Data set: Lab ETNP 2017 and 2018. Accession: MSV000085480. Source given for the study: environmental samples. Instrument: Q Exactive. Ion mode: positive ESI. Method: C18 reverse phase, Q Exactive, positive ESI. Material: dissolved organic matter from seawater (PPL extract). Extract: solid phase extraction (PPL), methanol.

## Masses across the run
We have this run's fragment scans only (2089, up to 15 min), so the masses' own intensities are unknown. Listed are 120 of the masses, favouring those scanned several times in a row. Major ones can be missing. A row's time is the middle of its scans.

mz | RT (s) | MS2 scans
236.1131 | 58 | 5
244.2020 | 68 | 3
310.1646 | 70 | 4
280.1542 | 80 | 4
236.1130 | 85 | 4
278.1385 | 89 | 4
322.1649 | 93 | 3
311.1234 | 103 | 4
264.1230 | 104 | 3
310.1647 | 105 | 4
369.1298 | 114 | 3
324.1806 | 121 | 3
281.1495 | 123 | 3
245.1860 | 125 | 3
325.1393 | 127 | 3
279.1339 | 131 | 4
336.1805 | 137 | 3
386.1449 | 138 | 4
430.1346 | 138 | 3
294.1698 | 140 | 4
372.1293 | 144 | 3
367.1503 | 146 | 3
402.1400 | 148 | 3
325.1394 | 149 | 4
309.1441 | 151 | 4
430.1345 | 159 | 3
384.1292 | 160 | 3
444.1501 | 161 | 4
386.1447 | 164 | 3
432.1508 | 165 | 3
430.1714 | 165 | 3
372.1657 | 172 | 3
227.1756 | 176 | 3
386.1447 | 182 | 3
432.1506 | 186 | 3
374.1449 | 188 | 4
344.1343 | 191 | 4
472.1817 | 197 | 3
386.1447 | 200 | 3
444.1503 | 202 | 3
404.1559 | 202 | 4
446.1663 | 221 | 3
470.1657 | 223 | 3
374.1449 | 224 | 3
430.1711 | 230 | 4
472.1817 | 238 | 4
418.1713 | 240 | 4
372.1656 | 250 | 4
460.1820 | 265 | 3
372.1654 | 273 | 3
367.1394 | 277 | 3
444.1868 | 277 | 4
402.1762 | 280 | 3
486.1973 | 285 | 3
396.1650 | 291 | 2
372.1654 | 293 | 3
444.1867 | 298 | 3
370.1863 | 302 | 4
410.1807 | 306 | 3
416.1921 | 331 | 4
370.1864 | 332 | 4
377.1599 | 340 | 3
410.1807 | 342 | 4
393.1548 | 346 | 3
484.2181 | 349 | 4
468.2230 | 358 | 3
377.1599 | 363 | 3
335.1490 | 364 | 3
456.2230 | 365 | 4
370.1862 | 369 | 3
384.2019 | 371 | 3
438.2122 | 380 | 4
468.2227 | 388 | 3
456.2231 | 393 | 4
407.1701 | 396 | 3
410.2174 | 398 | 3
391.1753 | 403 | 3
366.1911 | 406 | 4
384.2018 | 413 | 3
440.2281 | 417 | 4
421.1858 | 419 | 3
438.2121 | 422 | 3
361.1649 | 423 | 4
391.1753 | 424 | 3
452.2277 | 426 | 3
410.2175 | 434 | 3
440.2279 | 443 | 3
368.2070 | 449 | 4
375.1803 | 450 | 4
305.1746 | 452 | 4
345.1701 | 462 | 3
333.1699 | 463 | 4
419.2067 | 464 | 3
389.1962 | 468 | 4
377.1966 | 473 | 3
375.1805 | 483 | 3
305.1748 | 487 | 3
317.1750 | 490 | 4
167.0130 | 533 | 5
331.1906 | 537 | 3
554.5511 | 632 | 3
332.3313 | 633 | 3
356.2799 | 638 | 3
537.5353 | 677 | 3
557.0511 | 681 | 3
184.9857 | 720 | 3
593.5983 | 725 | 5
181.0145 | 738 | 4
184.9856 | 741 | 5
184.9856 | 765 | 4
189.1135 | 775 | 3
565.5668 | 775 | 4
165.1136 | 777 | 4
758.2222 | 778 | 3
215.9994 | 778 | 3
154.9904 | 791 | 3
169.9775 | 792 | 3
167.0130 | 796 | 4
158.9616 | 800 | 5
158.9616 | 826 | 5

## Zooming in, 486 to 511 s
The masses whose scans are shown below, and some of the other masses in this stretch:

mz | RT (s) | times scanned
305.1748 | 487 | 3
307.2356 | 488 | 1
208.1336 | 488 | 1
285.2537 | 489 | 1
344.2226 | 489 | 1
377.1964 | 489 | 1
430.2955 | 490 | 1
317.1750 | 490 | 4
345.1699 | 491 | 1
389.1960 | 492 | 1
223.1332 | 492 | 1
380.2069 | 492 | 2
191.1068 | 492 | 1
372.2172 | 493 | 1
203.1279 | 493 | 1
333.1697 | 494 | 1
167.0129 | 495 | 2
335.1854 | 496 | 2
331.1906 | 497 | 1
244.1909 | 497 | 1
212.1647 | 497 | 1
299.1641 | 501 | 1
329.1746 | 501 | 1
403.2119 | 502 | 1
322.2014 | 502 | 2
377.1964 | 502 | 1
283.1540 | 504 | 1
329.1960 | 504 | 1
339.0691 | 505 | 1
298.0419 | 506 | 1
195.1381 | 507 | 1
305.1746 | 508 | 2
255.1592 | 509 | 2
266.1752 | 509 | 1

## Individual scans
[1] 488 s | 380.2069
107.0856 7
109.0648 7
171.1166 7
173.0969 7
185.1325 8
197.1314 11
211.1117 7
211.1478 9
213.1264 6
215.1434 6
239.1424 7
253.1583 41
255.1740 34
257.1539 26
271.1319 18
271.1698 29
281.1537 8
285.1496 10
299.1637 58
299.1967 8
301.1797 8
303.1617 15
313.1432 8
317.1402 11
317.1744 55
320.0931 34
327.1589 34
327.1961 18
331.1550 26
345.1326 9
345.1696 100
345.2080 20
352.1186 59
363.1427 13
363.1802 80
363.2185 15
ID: Likely formula C20H26O6 ([M+NH4]+, ion C20H30NO6+).
Peak assignments: 363.1802: C20H27O6+ loss of NH3 | 345.1696: C20H25O5+ loss of H2O + NH3 | 331.1550: C19H23O5+ | 327.1589: C20H23O4+ loss of 2 H2O + NH3 | 317.1744: C19H25O4+ loss of CH5NO2 | 313.1432: C19H21O4+ | 301.1797: C19H25O3+ loss of CH5NO3 | 299.1637: C19H23O3+ | 285.1496: C18H21O3+ | 281.1537: C19H21O2+ | 271.1698: C18H23O2+ | 271.1319: C17H19O3+ | 257.1539: C17H21O2+ | 255.1740: C18H23O+ | 253.1583: C18H21O+ | 239.1424: C17H19O+ | 215.1434: C15H19O+ | 211.1478: C16H19+ | 185.1325: C14H17+ | 173.0969: C12H13O+ | 171.1166: C13H15+ | 109.0648: C7H9O+ | 107.0856: C8H11+

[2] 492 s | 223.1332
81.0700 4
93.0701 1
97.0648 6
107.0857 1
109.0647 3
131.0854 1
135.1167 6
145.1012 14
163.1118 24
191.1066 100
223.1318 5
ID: Composition C13H19O3+; not identified further.
Peak assignments: 223.1318: precursor | 191.1066: C12H15O2+ loss of CH4O | 163.1118: C11H15O+ loss of C2H4O2 | 145.1012: C11H13+ loss of C2H6O3 | 135.1167: C10H15+ loss of C3H4O3 | 97.0648: C6H9O+

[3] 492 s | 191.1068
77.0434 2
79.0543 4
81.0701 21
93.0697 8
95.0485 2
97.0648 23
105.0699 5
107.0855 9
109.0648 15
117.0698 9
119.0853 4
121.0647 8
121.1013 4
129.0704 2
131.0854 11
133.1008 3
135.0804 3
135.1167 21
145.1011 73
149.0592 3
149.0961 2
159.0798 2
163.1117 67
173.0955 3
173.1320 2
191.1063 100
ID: Composition C12H15O2+; not identified further.
Peak assignments: 191.1063: precursor | 163.1117: C11H15O+ loss of CO | 145.1011: C11H13+ loss of CH2O2 | 135.1167: C10H15+ loss of C2O2 | 131.0854: C10H11+ loss of C2H4O2 | 121.1013: C9H13+ loss of C3H2O2 | 121.0647: C8H9O+ loss of C4H6O | 119.0853: C9H11+ loss of C3H4O2 | 117.0698: C9H9+ loss of C3H6O2 | 109.0648: C7H9O+ loss of C5H6O | 107.0855: C8H11+ loss of C4H4O2 | 105.0699: C8H9+ loss of C4H6O2 | 97.0648: C6H9O+ loss of C6H6O | 93.0697: C7H9+ loss of C5H6O2 | 81.0701: C6H9+ | 79.0543: C6H7+

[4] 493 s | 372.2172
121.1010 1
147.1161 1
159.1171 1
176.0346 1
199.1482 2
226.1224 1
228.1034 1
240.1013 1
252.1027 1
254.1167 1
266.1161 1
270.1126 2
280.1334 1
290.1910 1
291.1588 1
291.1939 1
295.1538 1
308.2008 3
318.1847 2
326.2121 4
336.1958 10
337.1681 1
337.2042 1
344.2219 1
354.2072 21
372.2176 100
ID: Composition C22H30NO4+; not identified further.
Peak assignments: 372.2176: precursor | 354.2072: C22H28NO3+ loss of H2O | 344.2219: C21H30NO3+ loss of CO | 336.1958: C22H26NO2+ loss of 2 H2O | 326.2121: C21H28NO2+ loss of CH2O2 | 318.1847: C22H24NO+ loss of 3 H2O | 308.2008: C21H26NO+ loss of CH2O2 + H2O | 270.1126: C16H16NO3+ | 254.1167: C16H16NO2+ | 199.1482: C15H19+ | 121.1010: C9H13+

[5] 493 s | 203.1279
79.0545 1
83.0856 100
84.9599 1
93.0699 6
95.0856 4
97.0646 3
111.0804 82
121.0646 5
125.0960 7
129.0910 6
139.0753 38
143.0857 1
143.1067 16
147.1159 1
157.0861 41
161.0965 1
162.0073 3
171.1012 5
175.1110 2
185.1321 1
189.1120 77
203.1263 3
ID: Likely formula C10H18O4 ([M+H]+, ion C10H19O4+). Class: Fatty Acyls.
Peak assignments: 203.1263: precursor | 189.1120: C9H17O4+ loss of CH2 | 171.1012: C9H15O3+ loss of CH4O | 157.0861: C8H13O3+ loss of C2H6O | 143.1067: C8H15O2+ loss of C2H4O2 | 139.0753: C8H11O2+ | 129.0910: C7H13O2+ loss of C3H6O2 | 125.0960: C8H13O+ loss of C2H6O3 | 121.0646: C8H9O+ | 111.0804: C7H11O+ loss of C3H8O3 | 93.0699: C7H9+ | 83.0856: C6H11+
Possible structures for C10H18O4 [M+H]+ (probability): 8-ethoxy-8-oxooctanoic acid, CCOC(=O)CCCCCCC(=O)O: 18% | Dimethyl suberate, COC(=O)CCCCCCC(=O)OC: 13% | Sebacic acid, O=C(O)CCCCCCCCC(=O)O: 9% | COC(=O)CCCCCCCC(=O)O: 8% | other: 52%

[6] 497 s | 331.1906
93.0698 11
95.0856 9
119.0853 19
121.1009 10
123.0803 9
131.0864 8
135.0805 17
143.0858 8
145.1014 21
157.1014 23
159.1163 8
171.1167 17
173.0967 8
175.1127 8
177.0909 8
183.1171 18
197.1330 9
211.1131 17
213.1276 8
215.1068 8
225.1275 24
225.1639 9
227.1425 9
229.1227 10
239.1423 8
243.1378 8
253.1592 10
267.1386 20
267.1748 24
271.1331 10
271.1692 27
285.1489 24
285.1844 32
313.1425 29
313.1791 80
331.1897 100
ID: Composition C20H27O4+; not identified further.
Peak assignments: 331.1897: precursor | 313.1791: C20H25O3+ loss of H2O | 285.1844: C19H25O2+ loss of CH2O2 | 285.1489: C18H21O3+ loss of C2H6O | 271.1692: C18H23O2+ loss of C2H4O2 | 271.1331: C17H19O3+ loss of C3H8O | 267.1748: C19H23O+ loss of CH2O2 + H2O | 267.1386: C18H19O2+ | 253.1592: C18H21O+ loss of C2H6O3 | 243.1378: C16H19O2+ loss of C4H8O2 | 239.1423: C17H19O+ loss of C3H8O3 | 229.1227: C15H17O2+ | 227.1425: C16H19O+ | 225.1639: C17H21+ | 225.1275: C16H17O+ | 215.1068: C14H15O2+ | 213.1276: C15H17O+ | 197.1330: C15H17+ | 183.1171: C14H15+ | 177.0909: C11H13O2+ | 175.1127: C12H15O+ | 173.0967: C12H13O+ | 171.1167: C13H15+ | 159.1163: C12H15+ | 157.1014: C12H13+ | 145.1014: C11H13+ | 143.0858: C11H11+ | 135.0805: C9H11O+ | 131.0864: C10H11+ | 123.0803: C8H11O+ | 121.1009: C9H13+ | 119.0853: C9H11+ | 95.0856: C7H11+ | 93.0698: C7H9+

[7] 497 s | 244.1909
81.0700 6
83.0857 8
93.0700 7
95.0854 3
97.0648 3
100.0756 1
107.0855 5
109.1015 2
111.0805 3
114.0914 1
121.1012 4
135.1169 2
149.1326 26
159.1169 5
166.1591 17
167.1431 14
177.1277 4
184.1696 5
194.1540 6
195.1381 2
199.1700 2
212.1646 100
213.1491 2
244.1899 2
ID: Likely formula C13H25NO3 ([M+H]+, ion C13H26NO3+). Class: Fatty Acyls.
Peak assignments: 244.1899: precursor | 212.1646: C12H22NO2+ loss of CH4O | 194.1540: C12H20NO+ | 184.1696: C11H22NO+ loss of C2H4O2 | 167.1431: C11H19O+ loss of C2H7NO2 | 166.1591: C11H20N+ loss of C2H6O3 | 159.1169: C12H15+ | 149.1326: C11H17+ | 107.0855: C8H11+ | 93.0700: C7H9+ | 83.0857: C6H11+ | 81.0700: C6H9+

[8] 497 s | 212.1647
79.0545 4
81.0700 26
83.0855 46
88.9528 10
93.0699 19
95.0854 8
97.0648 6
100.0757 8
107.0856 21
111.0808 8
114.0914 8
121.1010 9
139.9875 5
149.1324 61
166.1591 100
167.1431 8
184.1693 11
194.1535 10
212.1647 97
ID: Composition C12H22NO2+; not identified further.
Peak assignments: 212.1647: precursor | 194.1535: C12H20NO+ loss of H2O | 184.1693: C11H22NO+ loss of CO | 167.1431: C11H19O+ loss of CH3NO | 166.1591: C11H20N+ loss of CH2O2 | 149.1324: C11H17+ loss of CH5NO2 | 121.1010: C9H13+ loss of C3H9NO2 | 114.0914: C6H12NO+ loss of C6H10O | 111.0808: C7H11O+ | 107.0856: C8H11+ | 100.0757: C5H10NO+ | 97.0648: C6H9O+ | 95.0854: C7H11+ | 93.0699: C7H9+ | 83.0855: C6H11+ | 81.0700: C6H9+ | 79.0545: C6H7+

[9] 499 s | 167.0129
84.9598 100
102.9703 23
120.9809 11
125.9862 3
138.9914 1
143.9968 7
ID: Reads as inorganic or metal-containing ion.

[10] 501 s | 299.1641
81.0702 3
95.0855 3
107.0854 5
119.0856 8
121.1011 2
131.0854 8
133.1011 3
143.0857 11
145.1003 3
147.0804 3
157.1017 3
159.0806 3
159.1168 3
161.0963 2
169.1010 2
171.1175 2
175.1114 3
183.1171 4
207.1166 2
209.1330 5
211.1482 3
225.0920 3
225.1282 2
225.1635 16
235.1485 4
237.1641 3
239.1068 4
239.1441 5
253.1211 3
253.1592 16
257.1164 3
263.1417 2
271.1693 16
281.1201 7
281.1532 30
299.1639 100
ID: Composition C19H23O3+; not identified further.
Peak assignments: 299.1639: precursor | 281.1532: C19H21O2+ loss of H2O | 271.1693: C18H23O2+ loss of CO | 257.1164: C16H17O3+ loss of C3H6 | 253.1592: C18H21O+ loss of CH2O2 | 239.1441: C17H19O+ loss of C2H4O2 | 239.1068: C16H15O2+ loss of C3H8O | 237.1641: C18H21+ loss of CH2O3 | 235.1485: C18H19+ loss of CH2O2 + H2O | 225.1635: C17H21+ loss of C2H2O3 | 225.1282: C16H17O+ loss of C3H6O2 | 225.0920: C15H13O2+ loss of C4H10O | 211.1482: C16H19+ loss of C3H4O3 | 209.1330: C16H17+ loss of C3H6O3 | 207.1166: C16H15+ loss of C3H8O3 | 183.1171: C14H15+ | 175.1114: C12H15O+ | 171.1175: C13H15+ | 169.1010: C13H13+ | 161.0963: C11H13O+ | 159.1168: C12H15+ | 159.0806: C11H11O+ | 157.1017: C12H13+ | 147.0804: C10H11O+ | 145.1003: C11H13+ | 143.0857: C11H11+ | 133.1011: C10H13+ | 131.0854: C10H11+ | 121.1011: C9H13+ | 119.0856: C9H11+ | 107.0854: C8H11+ | 95.0855: C7H11+ | 81.0702: C6H9+

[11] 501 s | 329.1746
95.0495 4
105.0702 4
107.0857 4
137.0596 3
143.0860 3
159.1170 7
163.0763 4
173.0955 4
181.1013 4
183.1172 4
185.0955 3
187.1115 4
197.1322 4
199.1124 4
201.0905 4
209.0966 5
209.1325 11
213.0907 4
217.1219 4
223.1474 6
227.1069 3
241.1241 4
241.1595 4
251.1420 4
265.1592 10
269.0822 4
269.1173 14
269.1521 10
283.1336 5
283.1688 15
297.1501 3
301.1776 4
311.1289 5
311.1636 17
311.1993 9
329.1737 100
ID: Composition C20H25O4+; not identified further.
Peak assignments: 329.1737: precursor | 311.1636: C20H23O3+ loss of H2O | 297.1501: C19H21O3+ loss of CH4O | 283.1688: C19H23O2+ loss of CH2O2 | 283.1336: C18H19O3+ loss of C2H6O | 269.1173: C17H17O3+ loss of C3H8O | 265.1592: C19H21O+ loss of CH2O2 + H2O | 251.1420: C18H19O+ loss of C2H6O3 | 241.1595: C17H21O+ loss of C3H4O3 | 227.1069: C15H15O2+ | 223.1474: C17H19+ | 217.1219: C14H17O2+ | 213.0907: C14H13O2+ | 209.1325: C16H17+ | 209.0966: C15H13O+ | 201.0905: C13H13O2+ | 199.1124: C14H15O+ | 197.1322: C15H17+ | 187.1115: C13H15O+ | 185.0955: C13H13O+ | 183.1172: C14H15+ | 181.1013: C14H13+ | 173.0955: C12H13O+ | 163.0763: C10H11O2+ | 159.1170: C12H15+ | 143.0860: C11H11+ | 137.0596: C8H9O2+ | 107.0857: C8H11+ | 105.0702: C8H9+ | 95.0495: C6H7O+

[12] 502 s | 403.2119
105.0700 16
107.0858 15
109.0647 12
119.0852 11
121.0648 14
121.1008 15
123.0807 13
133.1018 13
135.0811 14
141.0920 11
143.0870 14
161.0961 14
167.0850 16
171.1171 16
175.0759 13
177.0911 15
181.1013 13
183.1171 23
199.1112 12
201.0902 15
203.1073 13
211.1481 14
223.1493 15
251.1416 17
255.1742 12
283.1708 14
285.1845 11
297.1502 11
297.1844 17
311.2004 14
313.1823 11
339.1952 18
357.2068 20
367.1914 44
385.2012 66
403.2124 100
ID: Composition C23H31O6+; not identified further.
Peak assignments: 403.2124: precursor | 385.2012: C23H29O5+ loss of H2O | 367.1914: C23H27O4+ loss of 2 H2O | 357.2068: C22H29O4+ loss of CH2O2 | 339.1952: C22H27O3+ loss of CH2O2 + H2O | 311.2004: C21H27O2+ loss of C2H4O4 | 297.1844: C20H25O2+ | 285.1845: C19H25O2+ | 255.1742: C18H23O+ | 223.1493: C17H19+ | 211.1481: C16H19+ | 203.1073: C13H15O2+ | 201.0902: C13H13O2+ | 199.1112: C14H15O+ | 183.1171: C14H15+ | 181.1013: C14H13+ | 177.0911: C11H13O2+ | 175.0759: C11H11O2+ | 171.1171: C13H15+ | 167.0850: C13H11+ | 161.0961: C11H13O+ | 141.0920: C8H13O2+ | 135.0811: C9H11O+ | 133.1018: C10H13+ | 123.0807: C8H11O+ | 121.1008: C9H13+ | 121.0648: C8H9O+ | 119.0852: C9H11+ | 109.0647: C7H9O+ | 107.0858: C8H11+ | 105.0700: C8H9+

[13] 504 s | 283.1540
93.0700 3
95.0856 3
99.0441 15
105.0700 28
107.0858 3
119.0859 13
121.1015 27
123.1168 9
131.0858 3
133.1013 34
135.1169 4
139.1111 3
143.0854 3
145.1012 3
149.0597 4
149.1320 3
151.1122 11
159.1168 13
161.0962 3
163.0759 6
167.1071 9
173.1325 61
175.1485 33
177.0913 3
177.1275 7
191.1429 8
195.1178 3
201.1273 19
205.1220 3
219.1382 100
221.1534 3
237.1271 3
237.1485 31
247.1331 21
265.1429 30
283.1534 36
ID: Likely formula C15H22O5 ([M+H]+, ion C15H23O5+).
Peak assignments: 283.1534: precursor | 265.1429: C15H21O4+ loss of H2O | 247.1331: C15H19O3+ loss of 2 H2O | 237.1485: C14H21O3+ loss of CH2O2 | 219.1382: C14H19O2+ loss of CH2O2 + H2O | 201.1273: C14H17O+ | 191.1429: C13H19O+ loss of C2H4O4 | 177.1275: C12H17O+ | 175.1485: C13H19+ | 173.1325: C13H17+ | 167.1071: C10H15O2+ | 163.0759: C10H11O2+ | 159.1168: C12H15+ | 151.1122: C10H15O+ | 135.1169: C10H15+ | 133.1013: C10H13+ | 123.1168: C9H15+ | 121.1015: C9H13+ | 119.0859: C9H11+ | 105.0700: C8H9+ | 99.0441: C5H7O2+

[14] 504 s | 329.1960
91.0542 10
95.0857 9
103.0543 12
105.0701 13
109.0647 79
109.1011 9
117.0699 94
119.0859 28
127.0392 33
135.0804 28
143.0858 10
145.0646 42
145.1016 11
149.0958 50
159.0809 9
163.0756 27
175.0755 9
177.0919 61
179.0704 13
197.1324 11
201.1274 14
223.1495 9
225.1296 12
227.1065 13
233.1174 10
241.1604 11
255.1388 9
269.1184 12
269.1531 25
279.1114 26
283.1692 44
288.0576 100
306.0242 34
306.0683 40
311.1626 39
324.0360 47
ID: Ion formula probably C17H29O6+. This ion alone may not settle the call.
Peak assignments: 233.1174: C14H17O3+ | 227.1065: C15H15O2+ | 201.1274: C14H17O+ | 197.1324: C15H17+ | 179.0704: C10H11O3+ | 177.0919: C11H13O2+ | 175.0755: C11H11O2+ | 163.0756: C10H11O2+ | 159.0809: C11H11O+ | 149.0958: C10H13O+ | 145.1016: C11H13+ | 145.0646: C10H9O+ | 143.0858: C11H11+ | 135.0804: C9H11O+ | 127.0392: C6H7O3+ | 119.0859: C9H11+ | 117.0699: C9H9+ | 109.1011: C8H13+ | 109.0647: C7H9O+ | 105.0701: C8H9+ | 103.0543: C8H7+ | 95.0857: C7H11+ | 91.0542: C7H7+

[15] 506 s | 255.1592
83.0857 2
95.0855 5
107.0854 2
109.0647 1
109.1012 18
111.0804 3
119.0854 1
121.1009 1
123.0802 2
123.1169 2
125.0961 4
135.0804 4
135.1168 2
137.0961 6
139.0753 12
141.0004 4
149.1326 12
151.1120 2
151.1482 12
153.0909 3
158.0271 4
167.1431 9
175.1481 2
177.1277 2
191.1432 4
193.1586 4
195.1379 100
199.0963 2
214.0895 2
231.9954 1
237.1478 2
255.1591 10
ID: Likely formula C14H22O4 ([M+H]+, ion C14H23O4+).
Peak assignments: 255.1591: precursor | 195.1379: C12H19O2+ loss of C2H4O2 | 193.1586: C13H21O+ loss of CH2O3 | 191.1432: C13H19O+ loss of CH2O2 + H2O | 167.1431: C11H19O+ loss of C3H4O3 | 151.1482: C11H19+ | 149.1326: C11H17+ | 139.0753: C8H11O2+ | 137.0961: C9H13O+ | 125.0961: C8H13O+ | 109.1012: C8H13+ | 95.0855: C7H11+

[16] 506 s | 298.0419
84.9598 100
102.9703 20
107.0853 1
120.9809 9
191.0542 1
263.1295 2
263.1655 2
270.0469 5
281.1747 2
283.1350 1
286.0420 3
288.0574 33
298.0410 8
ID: Reads as inorganic or metal-containing ion.

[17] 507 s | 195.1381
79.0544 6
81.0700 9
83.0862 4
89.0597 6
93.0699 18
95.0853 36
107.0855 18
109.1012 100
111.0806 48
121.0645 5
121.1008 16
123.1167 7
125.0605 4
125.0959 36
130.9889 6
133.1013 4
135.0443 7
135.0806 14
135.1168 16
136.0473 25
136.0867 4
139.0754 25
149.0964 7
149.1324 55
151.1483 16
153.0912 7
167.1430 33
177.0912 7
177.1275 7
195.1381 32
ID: Composition C12H19O2+; not identified further.
Peak assignments: 195.1381: precursor | 177.1275: C12H17O+ loss of H2O | 167.1430: C11H19O+ loss of CO | 153.0912: C9H13O2+ loss of C3H6 | 151.1483: C11H19+ loss of CO2 | 149.1324: C11H17+ loss of CH2O2 | 149.0964: C10H13O+ loss of C2H6O | 139.0754: C8H11O2+ loss of C4H8 | 135.1168: C10H15+ loss of C2H4O2 | 135.0806: C9H11O+ loss of C3H8O | 133.1013: C10H13+ loss of C2H6O2 | 125.0959: C8H13O+ loss of C4H6O | 125.0605: C7H9O2+ loss of C5H10 | 123.1167: C9H15+ loss of C3H4O2 | 121.1008: C9H13+ loss of C3H6O2 | 121.0645: C8H9O+ loss of C4H10O | 111.0806: C7H11O+ loss of C5H8O | 109.1012: C8H13+ loss of C4H6O2 | 107.0855: C8H11+ loss of C4H8O2 | 95.0853: C7H11+ | 93.0699: C7H9+ | 83.0862: C6H11+ | 81.0700: C6H9+ | 79.0544: C6H7+

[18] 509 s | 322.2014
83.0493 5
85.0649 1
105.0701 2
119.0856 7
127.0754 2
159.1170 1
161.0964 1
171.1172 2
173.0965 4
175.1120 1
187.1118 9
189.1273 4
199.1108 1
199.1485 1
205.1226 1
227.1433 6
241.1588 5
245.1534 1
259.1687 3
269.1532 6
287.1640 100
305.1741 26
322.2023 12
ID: Likely formula C18H24O4 ([M+NH4]+, ion C18H28NO4+).
Peak assignments: 322.2023: precursor | 305.1741: C18H25O4+ loss of NH3 | 287.1640: C18H23O3+ loss of H2O + NH3 | 269.1532: C18H21O2+ loss of 2 H2O + NH3 | 241.1588: C17H21O+ | 227.1433: C16H19O+ | 187.1118: C13H15O+ | 119.0856: C9H11+ | 83.0493: C5H7O+
Possible structures for C18H24O4 [M+NH4]+ (probability): CC1=CC(=O)C(C)(CCC(=O)O)C2C3CC4CC12CC4(C)O3: 14% | CC(C=CC1(O)C(C)=C(C2CC2)C(=O)CC1(C)C)=CC(=O)O: 13% | C=CCC1=C(C)C(O)(C=CC(C)=CC(=O)O)C(C)(C)CC1=O: 6% | CC12CCC34CC3(CC(=O)O)C(=O)CCC4C1(C)CCC2=O: 6% | other: 61%

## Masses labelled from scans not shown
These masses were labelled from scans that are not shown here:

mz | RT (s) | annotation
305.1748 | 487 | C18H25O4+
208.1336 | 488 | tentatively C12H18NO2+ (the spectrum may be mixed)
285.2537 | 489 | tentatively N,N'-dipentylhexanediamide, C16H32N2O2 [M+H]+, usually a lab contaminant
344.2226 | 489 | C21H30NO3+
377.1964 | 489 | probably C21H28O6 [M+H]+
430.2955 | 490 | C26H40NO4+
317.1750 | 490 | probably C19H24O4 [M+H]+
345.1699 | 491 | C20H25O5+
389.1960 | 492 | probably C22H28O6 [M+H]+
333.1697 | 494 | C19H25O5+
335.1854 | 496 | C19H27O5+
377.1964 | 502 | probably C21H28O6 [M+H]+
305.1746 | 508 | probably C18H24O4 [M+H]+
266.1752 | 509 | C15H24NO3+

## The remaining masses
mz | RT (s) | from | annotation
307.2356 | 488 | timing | probably [M+Na]+ of the molecule that gives 285.2537 (tentatively N,N'-dipentylhexanediamide), usually a lab contaminant
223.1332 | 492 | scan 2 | C13H19O3+
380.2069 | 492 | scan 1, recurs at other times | probably C20H26O6 [M+NH4]+ (perhaps background, or a peak's tail)
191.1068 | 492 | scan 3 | C12H15O2+
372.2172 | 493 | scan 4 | C22H30NO4+
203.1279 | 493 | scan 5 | probably C10H18O4 [M+H]+
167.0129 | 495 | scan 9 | probably an inorganic or metal-containing ion
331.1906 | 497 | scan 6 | C20H27O4+
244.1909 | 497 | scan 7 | probably C13H25NO3 [M+H]+
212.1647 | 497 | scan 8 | C12H22NO2+
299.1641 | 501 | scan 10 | C19H23O3+
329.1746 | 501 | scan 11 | C20H25O4+
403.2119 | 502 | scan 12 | C23H31O6+
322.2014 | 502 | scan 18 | probably C18H24O4 [M+NH4]+
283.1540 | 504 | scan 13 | probably C15H22O5 [M+H]+
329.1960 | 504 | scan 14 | tentatively C17H29O6+
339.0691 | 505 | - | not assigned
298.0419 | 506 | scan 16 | probably an inorganic or metal-containing ion
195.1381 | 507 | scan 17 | C12H19O2+
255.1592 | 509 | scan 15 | probably C14H22O4 [M+H]+

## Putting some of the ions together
- At 489 s, 2 masses probably come from one molecule, tentatively N,N'-dipentylhexanediamide (C16H32N2O2), usually a lab contaminant: 285.2537 [M+H]+ and 307.2356 [M+Na]+.